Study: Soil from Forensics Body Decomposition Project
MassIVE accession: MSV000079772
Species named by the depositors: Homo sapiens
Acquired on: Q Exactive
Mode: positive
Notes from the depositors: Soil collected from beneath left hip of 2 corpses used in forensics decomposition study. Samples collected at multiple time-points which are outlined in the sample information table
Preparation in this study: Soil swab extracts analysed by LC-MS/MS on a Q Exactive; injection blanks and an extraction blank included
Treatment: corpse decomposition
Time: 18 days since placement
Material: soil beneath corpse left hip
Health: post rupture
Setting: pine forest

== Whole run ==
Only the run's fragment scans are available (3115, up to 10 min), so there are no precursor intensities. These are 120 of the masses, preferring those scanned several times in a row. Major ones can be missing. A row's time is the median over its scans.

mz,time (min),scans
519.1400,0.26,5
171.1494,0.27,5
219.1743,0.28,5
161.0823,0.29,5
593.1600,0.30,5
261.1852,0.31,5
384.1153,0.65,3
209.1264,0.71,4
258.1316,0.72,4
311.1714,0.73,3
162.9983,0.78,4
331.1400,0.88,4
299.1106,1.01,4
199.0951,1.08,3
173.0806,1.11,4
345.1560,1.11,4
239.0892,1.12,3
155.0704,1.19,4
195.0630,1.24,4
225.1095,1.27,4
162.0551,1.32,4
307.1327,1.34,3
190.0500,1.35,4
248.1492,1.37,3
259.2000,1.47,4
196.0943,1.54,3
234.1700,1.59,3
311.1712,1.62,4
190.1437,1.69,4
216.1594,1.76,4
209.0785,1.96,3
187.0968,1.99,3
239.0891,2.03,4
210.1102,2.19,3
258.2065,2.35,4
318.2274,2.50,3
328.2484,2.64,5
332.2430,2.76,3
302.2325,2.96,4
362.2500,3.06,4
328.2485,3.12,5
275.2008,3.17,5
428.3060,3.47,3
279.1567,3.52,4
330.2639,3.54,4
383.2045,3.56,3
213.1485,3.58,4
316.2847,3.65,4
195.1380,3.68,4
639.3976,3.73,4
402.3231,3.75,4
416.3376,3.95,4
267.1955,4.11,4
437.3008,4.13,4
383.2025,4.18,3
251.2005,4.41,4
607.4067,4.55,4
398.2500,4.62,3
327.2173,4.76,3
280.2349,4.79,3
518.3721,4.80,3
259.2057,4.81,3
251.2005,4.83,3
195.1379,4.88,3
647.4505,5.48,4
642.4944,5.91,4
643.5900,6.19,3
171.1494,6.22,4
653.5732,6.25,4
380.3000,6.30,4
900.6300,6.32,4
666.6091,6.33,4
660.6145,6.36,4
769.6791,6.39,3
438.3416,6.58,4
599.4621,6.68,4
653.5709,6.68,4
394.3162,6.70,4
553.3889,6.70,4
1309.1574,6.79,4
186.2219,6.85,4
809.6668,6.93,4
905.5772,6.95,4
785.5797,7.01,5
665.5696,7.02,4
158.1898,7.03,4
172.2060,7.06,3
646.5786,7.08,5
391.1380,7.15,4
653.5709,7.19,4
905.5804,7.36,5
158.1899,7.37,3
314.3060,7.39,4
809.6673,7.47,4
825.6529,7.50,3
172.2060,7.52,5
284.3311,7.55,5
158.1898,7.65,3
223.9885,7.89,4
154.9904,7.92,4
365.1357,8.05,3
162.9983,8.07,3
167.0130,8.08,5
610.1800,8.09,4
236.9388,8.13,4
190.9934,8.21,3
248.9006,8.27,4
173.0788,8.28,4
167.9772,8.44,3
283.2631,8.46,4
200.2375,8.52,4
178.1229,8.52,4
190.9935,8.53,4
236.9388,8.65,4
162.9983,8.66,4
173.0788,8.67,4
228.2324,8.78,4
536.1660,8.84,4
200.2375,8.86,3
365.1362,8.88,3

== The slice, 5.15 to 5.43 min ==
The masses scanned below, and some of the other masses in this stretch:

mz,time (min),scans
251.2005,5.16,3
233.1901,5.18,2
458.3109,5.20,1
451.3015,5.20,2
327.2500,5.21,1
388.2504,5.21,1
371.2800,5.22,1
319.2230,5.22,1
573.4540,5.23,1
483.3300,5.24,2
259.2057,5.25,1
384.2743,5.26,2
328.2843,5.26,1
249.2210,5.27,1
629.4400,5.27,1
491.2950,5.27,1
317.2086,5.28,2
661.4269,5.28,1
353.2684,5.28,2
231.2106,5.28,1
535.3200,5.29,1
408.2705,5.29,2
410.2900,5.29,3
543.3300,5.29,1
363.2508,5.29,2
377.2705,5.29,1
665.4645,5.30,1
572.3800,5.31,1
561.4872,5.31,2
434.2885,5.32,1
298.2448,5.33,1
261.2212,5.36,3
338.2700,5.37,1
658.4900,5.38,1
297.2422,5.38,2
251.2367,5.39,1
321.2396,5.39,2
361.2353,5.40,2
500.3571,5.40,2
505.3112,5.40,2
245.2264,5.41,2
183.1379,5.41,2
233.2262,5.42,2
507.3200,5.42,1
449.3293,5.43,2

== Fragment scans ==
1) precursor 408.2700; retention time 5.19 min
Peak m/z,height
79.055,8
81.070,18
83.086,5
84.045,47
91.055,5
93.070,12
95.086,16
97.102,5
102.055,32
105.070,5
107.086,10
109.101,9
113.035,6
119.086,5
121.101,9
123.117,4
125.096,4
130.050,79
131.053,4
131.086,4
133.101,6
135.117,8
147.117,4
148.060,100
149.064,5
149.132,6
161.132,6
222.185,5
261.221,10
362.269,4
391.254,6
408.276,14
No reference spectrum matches. No confident formula. Low-mass fragments fit 161.132 C12H17+, 149.132 C11H17+, 130.050 C5H8NO3+, 119.086 C9H11+, 113.035 C4H5N2O2+, 109.101 C8H13+, 107.086 C8H11+, 105.070 C8H9+, 102.055 C4H8NO2+, 95.086 C7H11+, 93.070 C7H9+, 84.045 C4H6NO+, 83.086 C6H11+, 81.070 C6H9+, 79.055 C6H7+. Possible markers: 84.045 (glutamate or glutamine fragment).

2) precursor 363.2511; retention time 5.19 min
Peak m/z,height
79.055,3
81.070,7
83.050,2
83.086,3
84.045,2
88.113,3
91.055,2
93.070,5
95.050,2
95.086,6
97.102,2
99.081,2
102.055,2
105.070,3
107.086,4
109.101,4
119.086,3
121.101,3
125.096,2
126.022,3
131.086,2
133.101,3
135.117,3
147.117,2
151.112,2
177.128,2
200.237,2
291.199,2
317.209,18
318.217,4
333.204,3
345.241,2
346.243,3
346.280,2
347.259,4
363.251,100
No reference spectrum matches. No confident formula. Precursor loses H2O to 345.241. Low-mass fragments fit 151.112 C10H15O+, 147.117 C11H15+, 131.086 C10H11+, 119.086 C9H11+, 109.101 C8H13+, 107.086 C8H11+, 105.070 C8H9+, 102.055 C4H8NO2+, 99.081 C6H11O+, 97.102 C7H13+, 95.086 C7H11+, 95.050 C6H7O+, 93.070 C7H9+, 91.055 C7H7+, 88.113 C5H14N+, 84.045 C4H6NO+, 83.086 C6H11+, 83.050 C5H7O+, 81.070 C6H9+, 79.055 C6H7+.

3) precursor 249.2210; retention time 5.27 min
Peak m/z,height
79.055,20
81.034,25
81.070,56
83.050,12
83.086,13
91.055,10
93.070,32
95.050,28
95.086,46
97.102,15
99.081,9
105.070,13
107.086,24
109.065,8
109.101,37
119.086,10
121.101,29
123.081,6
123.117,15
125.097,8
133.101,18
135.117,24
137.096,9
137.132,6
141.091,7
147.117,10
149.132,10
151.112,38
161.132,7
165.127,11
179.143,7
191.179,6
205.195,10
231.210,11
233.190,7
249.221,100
The ion is C17H29O+. Confidence 0.98.
Fragment ions:
m/z 249.221 precursor
m/z 233.190 C16H25O+
m/z 231.210 C17H27+
m/z 205.195 C15H25+
m/z 191.179 C14H23+
m/z 179.143 C12H19O+
m/z 165.127 C11H17O+
m/z 161.132 C12H17+
m/z 151.112 C10H15O+
m/z 149.132 C11H17+
m/z 147.117 C11H15+
m/z 137.132 C10H17+
m/z 137.096 C9H13O+
m/z 123.117 C9H15+
m/z 123.081 C8H11O+
m/z 119.086 C9H11+
m/z 109.101 C8H13+
m/z 109.065 C7H9O+
m/z 107.086 C8H11+
m/z 105.070 C8H9+
m/z 99.081 C6H11O+
m/z 97.102 C7H13+
m/z 95.086 C7H11+
m/z 95.050 C6H7O+
m/z 93.070 C7H9+
m/z 91.055 C7H7+
m/z 83.086 C6H11+
m/z 83.050 C5H7O+
m/z 81.070 C6H9+
m/z 81.034 C5H5O+
m/z 79.055 C6H7+

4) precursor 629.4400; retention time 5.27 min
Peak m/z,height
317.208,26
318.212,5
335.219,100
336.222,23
C36H62NaO7+; most likely C36H62O7 as [M+Na]+. No structure assigned. Confidence 0.76.
Fragment ions:
m/z 335.219 C18H32NaO4+
m/z 317.208 C18H30NaO3+

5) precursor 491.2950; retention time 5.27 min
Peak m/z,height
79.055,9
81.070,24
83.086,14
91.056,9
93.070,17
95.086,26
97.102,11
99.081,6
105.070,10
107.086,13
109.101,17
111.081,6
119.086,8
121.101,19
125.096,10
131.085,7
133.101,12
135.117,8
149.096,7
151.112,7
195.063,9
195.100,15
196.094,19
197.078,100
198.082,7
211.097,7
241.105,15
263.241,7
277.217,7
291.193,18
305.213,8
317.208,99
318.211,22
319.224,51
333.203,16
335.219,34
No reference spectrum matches. No confident formula. Low-mass fragments fit 151.112 C10H15O+, 131.085 C10H11+, 119.086 C9H11+, 111.081 C7H11O+, 109.101 C8H13+, 107.086 C8H11+, 105.070 C8H9+, 99.081 C6H11O+, 97.102 C7H13+, 95.086 C7H11+, 93.070 C7H9+, 83.086 C6H11+, 81.070 C6H9+, 79.055 C6H7+.

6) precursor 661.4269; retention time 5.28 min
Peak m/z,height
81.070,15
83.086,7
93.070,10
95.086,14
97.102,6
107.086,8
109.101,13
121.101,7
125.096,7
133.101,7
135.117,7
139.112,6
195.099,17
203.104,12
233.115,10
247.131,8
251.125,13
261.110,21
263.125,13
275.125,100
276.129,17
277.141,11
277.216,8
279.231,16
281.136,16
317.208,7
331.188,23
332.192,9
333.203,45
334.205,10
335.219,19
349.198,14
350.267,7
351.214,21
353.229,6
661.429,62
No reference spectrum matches. No confident formula. Low-mass fragments fit 109.101 C8H13+, 107.086 C8H11+, 97.102 C7H13+, 95.086 C7H11+, 93.070 C7H9+, 83.086 C6H11+, 81.070 C6H9+.

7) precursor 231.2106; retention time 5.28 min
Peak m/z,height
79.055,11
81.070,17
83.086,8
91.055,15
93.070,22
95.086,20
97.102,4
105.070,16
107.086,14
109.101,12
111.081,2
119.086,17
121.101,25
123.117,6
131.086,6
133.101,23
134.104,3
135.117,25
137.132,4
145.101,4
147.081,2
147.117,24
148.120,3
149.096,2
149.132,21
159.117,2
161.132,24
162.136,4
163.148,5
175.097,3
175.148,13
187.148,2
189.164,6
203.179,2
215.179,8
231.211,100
The ion is C17H27+. Confidence 1.00.
Fragment ions:
m/z 231.211 precursor
m/z 215.179 C16H23+
m/z 203.179 C15H23+
m/z 189.164 C14H21+
m/z 187.148 C14H19+
m/z 175.148 C13H19+
m/z 163.148 C12H19+
m/z 161.132 C12H17+
m/z 159.117 C12H15+
m/z 149.132 C11H17+
m/z 147.117 C11H15+
m/z 145.101 C11H13+
m/z 137.132 C10H17+
m/z 131.086 C10H11+
m/z 123.117 C9H15+
m/z 119.086 C9H11+
m/z 109.101 C8H13+
m/z 107.086 C8H11+
m/z 105.070 C8H9+
m/z 97.102 C7H13+
m/z 95.086 C7H11+
m/z 93.070 C7H9+
m/z 91.055 C7H7+
m/z 83.086 C6H11+
m/z 81.070 C6H9+
m/z 79.055 C6H7+

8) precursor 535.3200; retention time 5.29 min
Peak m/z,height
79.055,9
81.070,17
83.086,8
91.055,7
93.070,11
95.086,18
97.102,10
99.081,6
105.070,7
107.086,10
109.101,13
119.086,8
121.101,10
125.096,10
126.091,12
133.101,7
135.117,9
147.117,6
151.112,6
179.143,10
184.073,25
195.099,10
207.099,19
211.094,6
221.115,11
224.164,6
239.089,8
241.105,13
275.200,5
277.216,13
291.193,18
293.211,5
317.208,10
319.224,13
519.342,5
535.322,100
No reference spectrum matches. No confident formula. Low-mass fragments fit 147.117 C11H15+, 126.091 C7H12NO+, 119.086 C9H11+, 109.101 C8H13+, 107.086 C8H11+, 105.070 C8H9+, 99.081 C6H11O+, 97.102 C7H13+, 95.086 C7H11+, 93.070 C7H9+, 91.055 C7H7+, 83.086 C6H11+, 81.070 C6H9+, 79.055 C6H7+. Possible markers: 91.055 (benzyl or tropylium).

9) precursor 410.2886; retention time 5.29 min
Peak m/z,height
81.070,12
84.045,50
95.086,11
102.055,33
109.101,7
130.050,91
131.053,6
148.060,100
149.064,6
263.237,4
C23H40NO5+; most likely C23H39NO5 as [M+H]+. No structure assigned. Confidence 0.98. Class: Carboxylic acids and derivatives.
Fragment ions:
m/z 263.237 C18H31O+
m/z 148.060 C5H10NO4+
m/z 130.050 C5H8NO3+
m/z 109.101 C8H13+
m/z 102.055 C4H8NO2+
m/z 95.086 C7H11+
m/z 84.045 C4H6NO+
m/z 81.070 C6H9+

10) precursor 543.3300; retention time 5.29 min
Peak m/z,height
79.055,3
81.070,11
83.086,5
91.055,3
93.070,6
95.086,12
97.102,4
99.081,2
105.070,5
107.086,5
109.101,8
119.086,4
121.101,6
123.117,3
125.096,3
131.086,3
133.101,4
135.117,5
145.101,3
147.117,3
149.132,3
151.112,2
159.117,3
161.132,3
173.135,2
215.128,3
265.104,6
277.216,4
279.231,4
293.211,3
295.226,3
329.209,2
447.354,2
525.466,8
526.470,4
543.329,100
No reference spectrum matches. No confident formula. Low-mass fragments fit 161.132 C12H17+, 159.117 C12H15+, 151.112 C10H15O+, 149.132 C11H17+, 147.117 C11H15+, 145.101 C11H13+, 131.086 C10H11+, 123.117 C9H15+, 119.086 C9H11+, 109.101 C8H13+, 107.086 C8H11+, 105.070 C8H9+, 99.081 C6H11O+, 97.102 C7H13+, 95.086 C7H11+, 93.070 C7H9+, 91.055 C7H7+, 83.086 C6H11+, 81.070 C6H9+, 79.055 C6H7+. Possible markers: 91.055 (benzyl or tropylium).

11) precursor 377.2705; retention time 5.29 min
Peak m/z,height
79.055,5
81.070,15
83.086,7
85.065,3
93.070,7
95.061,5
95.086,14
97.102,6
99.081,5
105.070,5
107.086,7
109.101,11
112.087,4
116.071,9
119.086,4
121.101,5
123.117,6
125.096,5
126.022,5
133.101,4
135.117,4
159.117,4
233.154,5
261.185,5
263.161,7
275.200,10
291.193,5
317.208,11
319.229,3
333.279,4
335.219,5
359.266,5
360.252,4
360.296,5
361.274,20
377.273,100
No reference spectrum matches. No confident formula. Low-mass fragments fit 159.117 C12H15+, 123.117 C9H15+, 119.086 C9H11+, 116.071 C5H10NO2+, 112.087 C5H10N3+, 109.101 C8H13+, 107.086 C8H11+, 105.070 C8H9+, 99.081 C6H11O+, 97.102 C7H13+, 95.086 C7H11+, 95.061 C5H7N2+, 93.070 C7H9+, 85.065 C5H9O+, 83.086 C6H11+, 81.070 C6H9+, 79.055 C6H7+.

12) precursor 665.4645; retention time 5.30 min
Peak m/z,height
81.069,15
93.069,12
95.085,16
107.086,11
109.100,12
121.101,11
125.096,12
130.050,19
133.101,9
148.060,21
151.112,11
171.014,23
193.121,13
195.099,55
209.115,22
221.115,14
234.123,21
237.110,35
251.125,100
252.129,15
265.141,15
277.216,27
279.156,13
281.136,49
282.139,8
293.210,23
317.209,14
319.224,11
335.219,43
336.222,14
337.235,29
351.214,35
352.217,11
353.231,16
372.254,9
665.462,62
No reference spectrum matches. No confident formula. Low-mass fragments fit 151.112 C10H15O+, 130.050 C5H8NO3+, 107.086 C8H11+.

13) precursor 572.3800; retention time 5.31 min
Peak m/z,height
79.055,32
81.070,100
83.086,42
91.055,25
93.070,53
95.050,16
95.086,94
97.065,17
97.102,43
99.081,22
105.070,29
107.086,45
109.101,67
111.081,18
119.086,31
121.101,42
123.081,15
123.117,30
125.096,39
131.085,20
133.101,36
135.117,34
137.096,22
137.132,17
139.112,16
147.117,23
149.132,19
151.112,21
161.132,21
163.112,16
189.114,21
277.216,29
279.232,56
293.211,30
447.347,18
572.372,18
Tentative composition C30H54NO9+. Confidence 0.56.
Fragment ions:
m/z 447.347 C28H47O4+
m/z 293.211 C18H29O3+
m/z 279.232 C18H31O2+
m/z 277.216 C18H29O2+
m/z 189.114 C12H15NO+•
m/z 163.112 C11H15O+
m/z 161.132 C12H17+
m/z 151.112 C10H15O+
m/z 149.132 C11H17+
m/z 147.117 C11H15+
m/z 139.112 C9H15O+
m/z 137.132 C10H17+
m/z 137.096 C9H13O+
m/z 131.085 C10H11+
m/z 123.117 C9H15+
m/z 123.081 C8H11O+
m/z 119.086 C9H11+
m/z 111.081 C7H11O+
m/z 109.101 C8H13+
m/z 107.086 C8H11+
m/z 105.070 C8H9+
m/z 99.081 C6H11O+
m/z 97.102 C7H13+
m/z 97.065 C6H9O+
m/z 95.086 C7H11+
m/z 95.050 C6H7O+
m/z 93.070 C7H9+
m/z 91.055 C7H7+
m/z 83.086 C6H11+
m/z 81.070 C6H9+
m/z 79.055 C6H7+

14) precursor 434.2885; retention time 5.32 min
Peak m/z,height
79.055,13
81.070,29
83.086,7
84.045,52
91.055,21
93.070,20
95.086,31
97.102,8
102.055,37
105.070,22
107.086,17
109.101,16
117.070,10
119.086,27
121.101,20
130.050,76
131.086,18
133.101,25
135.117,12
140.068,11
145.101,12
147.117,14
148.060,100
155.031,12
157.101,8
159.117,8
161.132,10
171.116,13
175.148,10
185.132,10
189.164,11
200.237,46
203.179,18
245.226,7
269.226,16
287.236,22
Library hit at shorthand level: FA 20:4 amide of glutamic acid | C25H39NO5 | [M+H]+.
Fragment ions:
m/z 287.236 C20H31O+
m/z 269.226 C20H29+
m/z 245.226 C18H29+
m/z 203.179 C15H23+
m/z 200.237 C13H30N+
m/z 189.164 C14H21+
m/z 185.132 C14H17+
m/z 175.148 C13H19+
m/z 171.116 C13H15+
m/z 161.132 C12H17+
m/z 159.117 C12H15+
m/z 157.101 C12H13+
m/z 148.060 C5H10NO4+
m/z 147.117 C11H15+
m/z 145.101 C11H13+
m/z 131.086 C10H11+
m/z 130.050 C5H8NO3+
m/z 119.086 C9H11+
m/z 117.070 C9H9+
m/z 109.101 C8H13+
m/z 107.086 C8H11+
m/z 105.070 C8H9+
m/z 102.055 C4H8NO2+
m/z 97.102 C7H13+
m/z 95.086 C7H11+
m/z 93.070 C7H9+
m/z 91.055 C7H7+
m/z 84.045 C4H6NO+
m/z 83.086 C6H11+
m/z 81.070 C6H9+
m/z 79.055 C6H7+

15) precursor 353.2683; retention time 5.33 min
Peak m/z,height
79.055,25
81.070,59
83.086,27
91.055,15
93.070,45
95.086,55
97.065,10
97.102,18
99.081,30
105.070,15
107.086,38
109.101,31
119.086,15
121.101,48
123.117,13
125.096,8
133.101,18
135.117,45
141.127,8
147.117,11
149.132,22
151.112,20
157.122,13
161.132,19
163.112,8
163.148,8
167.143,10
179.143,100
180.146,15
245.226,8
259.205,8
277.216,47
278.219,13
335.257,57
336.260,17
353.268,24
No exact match. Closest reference: FA 18:3;O ([M+H]+ 295.2268), shifted by +58.0419 (+C3H6O). Likely C21H36O4, observed as [M+H]+. The link is tentative.
Fragment ions:
m/z 353.268 precursor
m/z 335.257 C21H35O3+
m/z 277.216 C18H29O2+
m/z 179.143 C12H19O+
m/z 167.143 C11H19O+
m/z 163.148 C12H19+
m/z 163.112 C11H15O+
m/z 161.132 C12H17+
m/z 157.122 C9H17O2+
m/z 151.112 C10H15O+
m/z 149.132 C11H17+
m/z 147.117 C11H15+
m/z 141.127 C9H17O+
m/z 123.117 C9H15+
m/z 119.086 C9H11+
m/z 109.101 C8H13+
m/z 107.086 C8H11+
m/z 105.070 C8H9+
m/z 99.081 C6H11O+
m/z 97.102 C7H13+
m/z 97.065 C6H9O+
m/z 95.086 C7H11+
m/z 93.070 C7H9+
m/z 91.055 C7H7+
m/z 83.086 C6H11+
m/z 81.070 C6H9+
m/z 79.055 C6H7+

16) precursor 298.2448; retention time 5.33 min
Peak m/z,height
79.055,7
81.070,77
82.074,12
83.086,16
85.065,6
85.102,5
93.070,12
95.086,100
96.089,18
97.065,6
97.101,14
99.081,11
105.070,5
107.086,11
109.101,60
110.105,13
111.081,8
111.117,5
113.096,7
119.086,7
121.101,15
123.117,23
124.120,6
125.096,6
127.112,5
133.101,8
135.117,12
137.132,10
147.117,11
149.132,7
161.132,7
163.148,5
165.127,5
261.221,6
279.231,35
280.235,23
The ion is C18H33O3+. The selected precursor is its M+1 isotope peak. Confidence 0.98.

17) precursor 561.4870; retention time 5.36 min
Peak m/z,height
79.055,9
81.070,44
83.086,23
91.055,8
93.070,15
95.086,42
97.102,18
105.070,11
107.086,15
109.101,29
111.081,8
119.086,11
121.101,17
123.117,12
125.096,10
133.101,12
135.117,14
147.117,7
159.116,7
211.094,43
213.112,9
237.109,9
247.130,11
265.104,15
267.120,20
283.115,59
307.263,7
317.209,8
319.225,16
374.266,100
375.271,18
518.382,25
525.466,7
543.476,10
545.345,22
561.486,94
Tentative composition C36H65O4+.

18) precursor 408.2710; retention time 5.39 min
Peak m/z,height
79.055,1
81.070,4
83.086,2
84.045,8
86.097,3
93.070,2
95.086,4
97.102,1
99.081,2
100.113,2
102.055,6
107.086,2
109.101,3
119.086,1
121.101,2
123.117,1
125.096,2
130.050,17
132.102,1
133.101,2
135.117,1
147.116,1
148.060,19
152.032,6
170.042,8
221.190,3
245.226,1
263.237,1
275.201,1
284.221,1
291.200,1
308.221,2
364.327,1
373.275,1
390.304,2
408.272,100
Likely N-Palmitoyl glutamic acid, CCCCCCCCCCCCCCCC(=O)NC(CCC(=O)O)C(=O)O or a close isomer (C21H39NO5, [M+Na]+). Confidence 0.80. Class: Carboxylic acids and derivatives. This ion alone may not settle the call.
Fragment ions:
m/z 408.272 precursor
m/z 308.221 C16H31NNaO3+
m/z 284.221 C16H30NO3+
m/z 275.201 C18H27O2+
m/z 263.237 C18H31O+
m/z 245.226 C18H29+
m/z 221.190 C15H25O+
m/z 170.042 C5H9NNaO4+
m/z 152.032 C5H7NNaO3+
m/z 148.060 C5H10NO4+
m/z 147.116 C11H15+
m/z 132.102 C6H14NO2+
m/z 130.050 C5H8NO3+
m/z 123.117 C9H15+
m/z 119.086 C9H11+
m/z 109.101 C8H13+
m/z 107.086 C8H11+
m/z 102.055 C4H8NO2+
m/z 100.113 C6H14N+
m/z 99.081 C6H11O+
m/z 97.102 C7H13+
m/z 95.086 C7H11+
m/z 93.070 C7H9+
m/z 86.097 C5H12N+
m/z 84.045 C4H6NO+
m/z 83.086 C6H11+
m/z 81.070 C6H9+
m/z 79.055 C6H7+

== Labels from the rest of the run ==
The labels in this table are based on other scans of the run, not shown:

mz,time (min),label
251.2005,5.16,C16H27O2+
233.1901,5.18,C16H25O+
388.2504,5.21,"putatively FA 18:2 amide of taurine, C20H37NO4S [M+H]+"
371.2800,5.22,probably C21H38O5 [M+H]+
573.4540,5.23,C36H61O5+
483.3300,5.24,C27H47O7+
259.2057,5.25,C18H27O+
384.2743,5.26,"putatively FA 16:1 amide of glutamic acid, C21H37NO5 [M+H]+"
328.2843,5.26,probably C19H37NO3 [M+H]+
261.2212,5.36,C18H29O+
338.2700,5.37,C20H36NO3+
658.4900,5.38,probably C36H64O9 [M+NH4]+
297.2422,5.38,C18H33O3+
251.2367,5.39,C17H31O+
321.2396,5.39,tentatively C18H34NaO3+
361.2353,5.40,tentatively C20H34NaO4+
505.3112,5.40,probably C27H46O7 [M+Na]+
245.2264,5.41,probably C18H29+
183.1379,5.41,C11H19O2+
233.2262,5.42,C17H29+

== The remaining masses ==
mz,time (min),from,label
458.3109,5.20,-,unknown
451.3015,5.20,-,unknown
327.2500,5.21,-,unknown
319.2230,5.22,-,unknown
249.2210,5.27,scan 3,C17H29O+
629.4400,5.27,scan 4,probably C36H62O7 [M+Na]+
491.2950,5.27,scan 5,unknown
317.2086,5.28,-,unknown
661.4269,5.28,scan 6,unknown
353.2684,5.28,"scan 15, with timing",probably [M+H-H2O]+ of the molecule that gives 371.2800 (C21H38O5)
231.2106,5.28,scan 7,C17H27+
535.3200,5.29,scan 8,unknown
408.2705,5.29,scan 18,"likely N-Palmitoyl glutamic acid or an isomer, C21H39NO5 [M+Na]+"
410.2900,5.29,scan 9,probably C23H39NO5 [M+H]+
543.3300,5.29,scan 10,unknown
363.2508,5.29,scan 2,unknown
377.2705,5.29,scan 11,unknown
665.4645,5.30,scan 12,unknown
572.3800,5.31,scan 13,tentatively C30H54NO9+
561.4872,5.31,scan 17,tentatively C36H65O4+
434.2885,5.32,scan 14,"putatively FA 20:4 amide of glutamic acid, C25H39NO5 [M+H]+"
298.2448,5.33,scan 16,perhaps an isotope peak of C18H33O3+
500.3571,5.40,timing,probably [M+NH4]+ of the molecule that gives 505.3112 (C27H46O7)
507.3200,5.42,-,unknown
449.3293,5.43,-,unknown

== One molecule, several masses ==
- At 5.22 min, 2 masses probably come from one molecule, C21H38O5: 371.2800 [M+H]+ and 353.2684 [M+H-H2O]+.
- At 5.40 min, 2 masses probably come from one molecule, C27H46O7: 505.3112 [M+Na]+ and 500.3571 [M+NH4]+.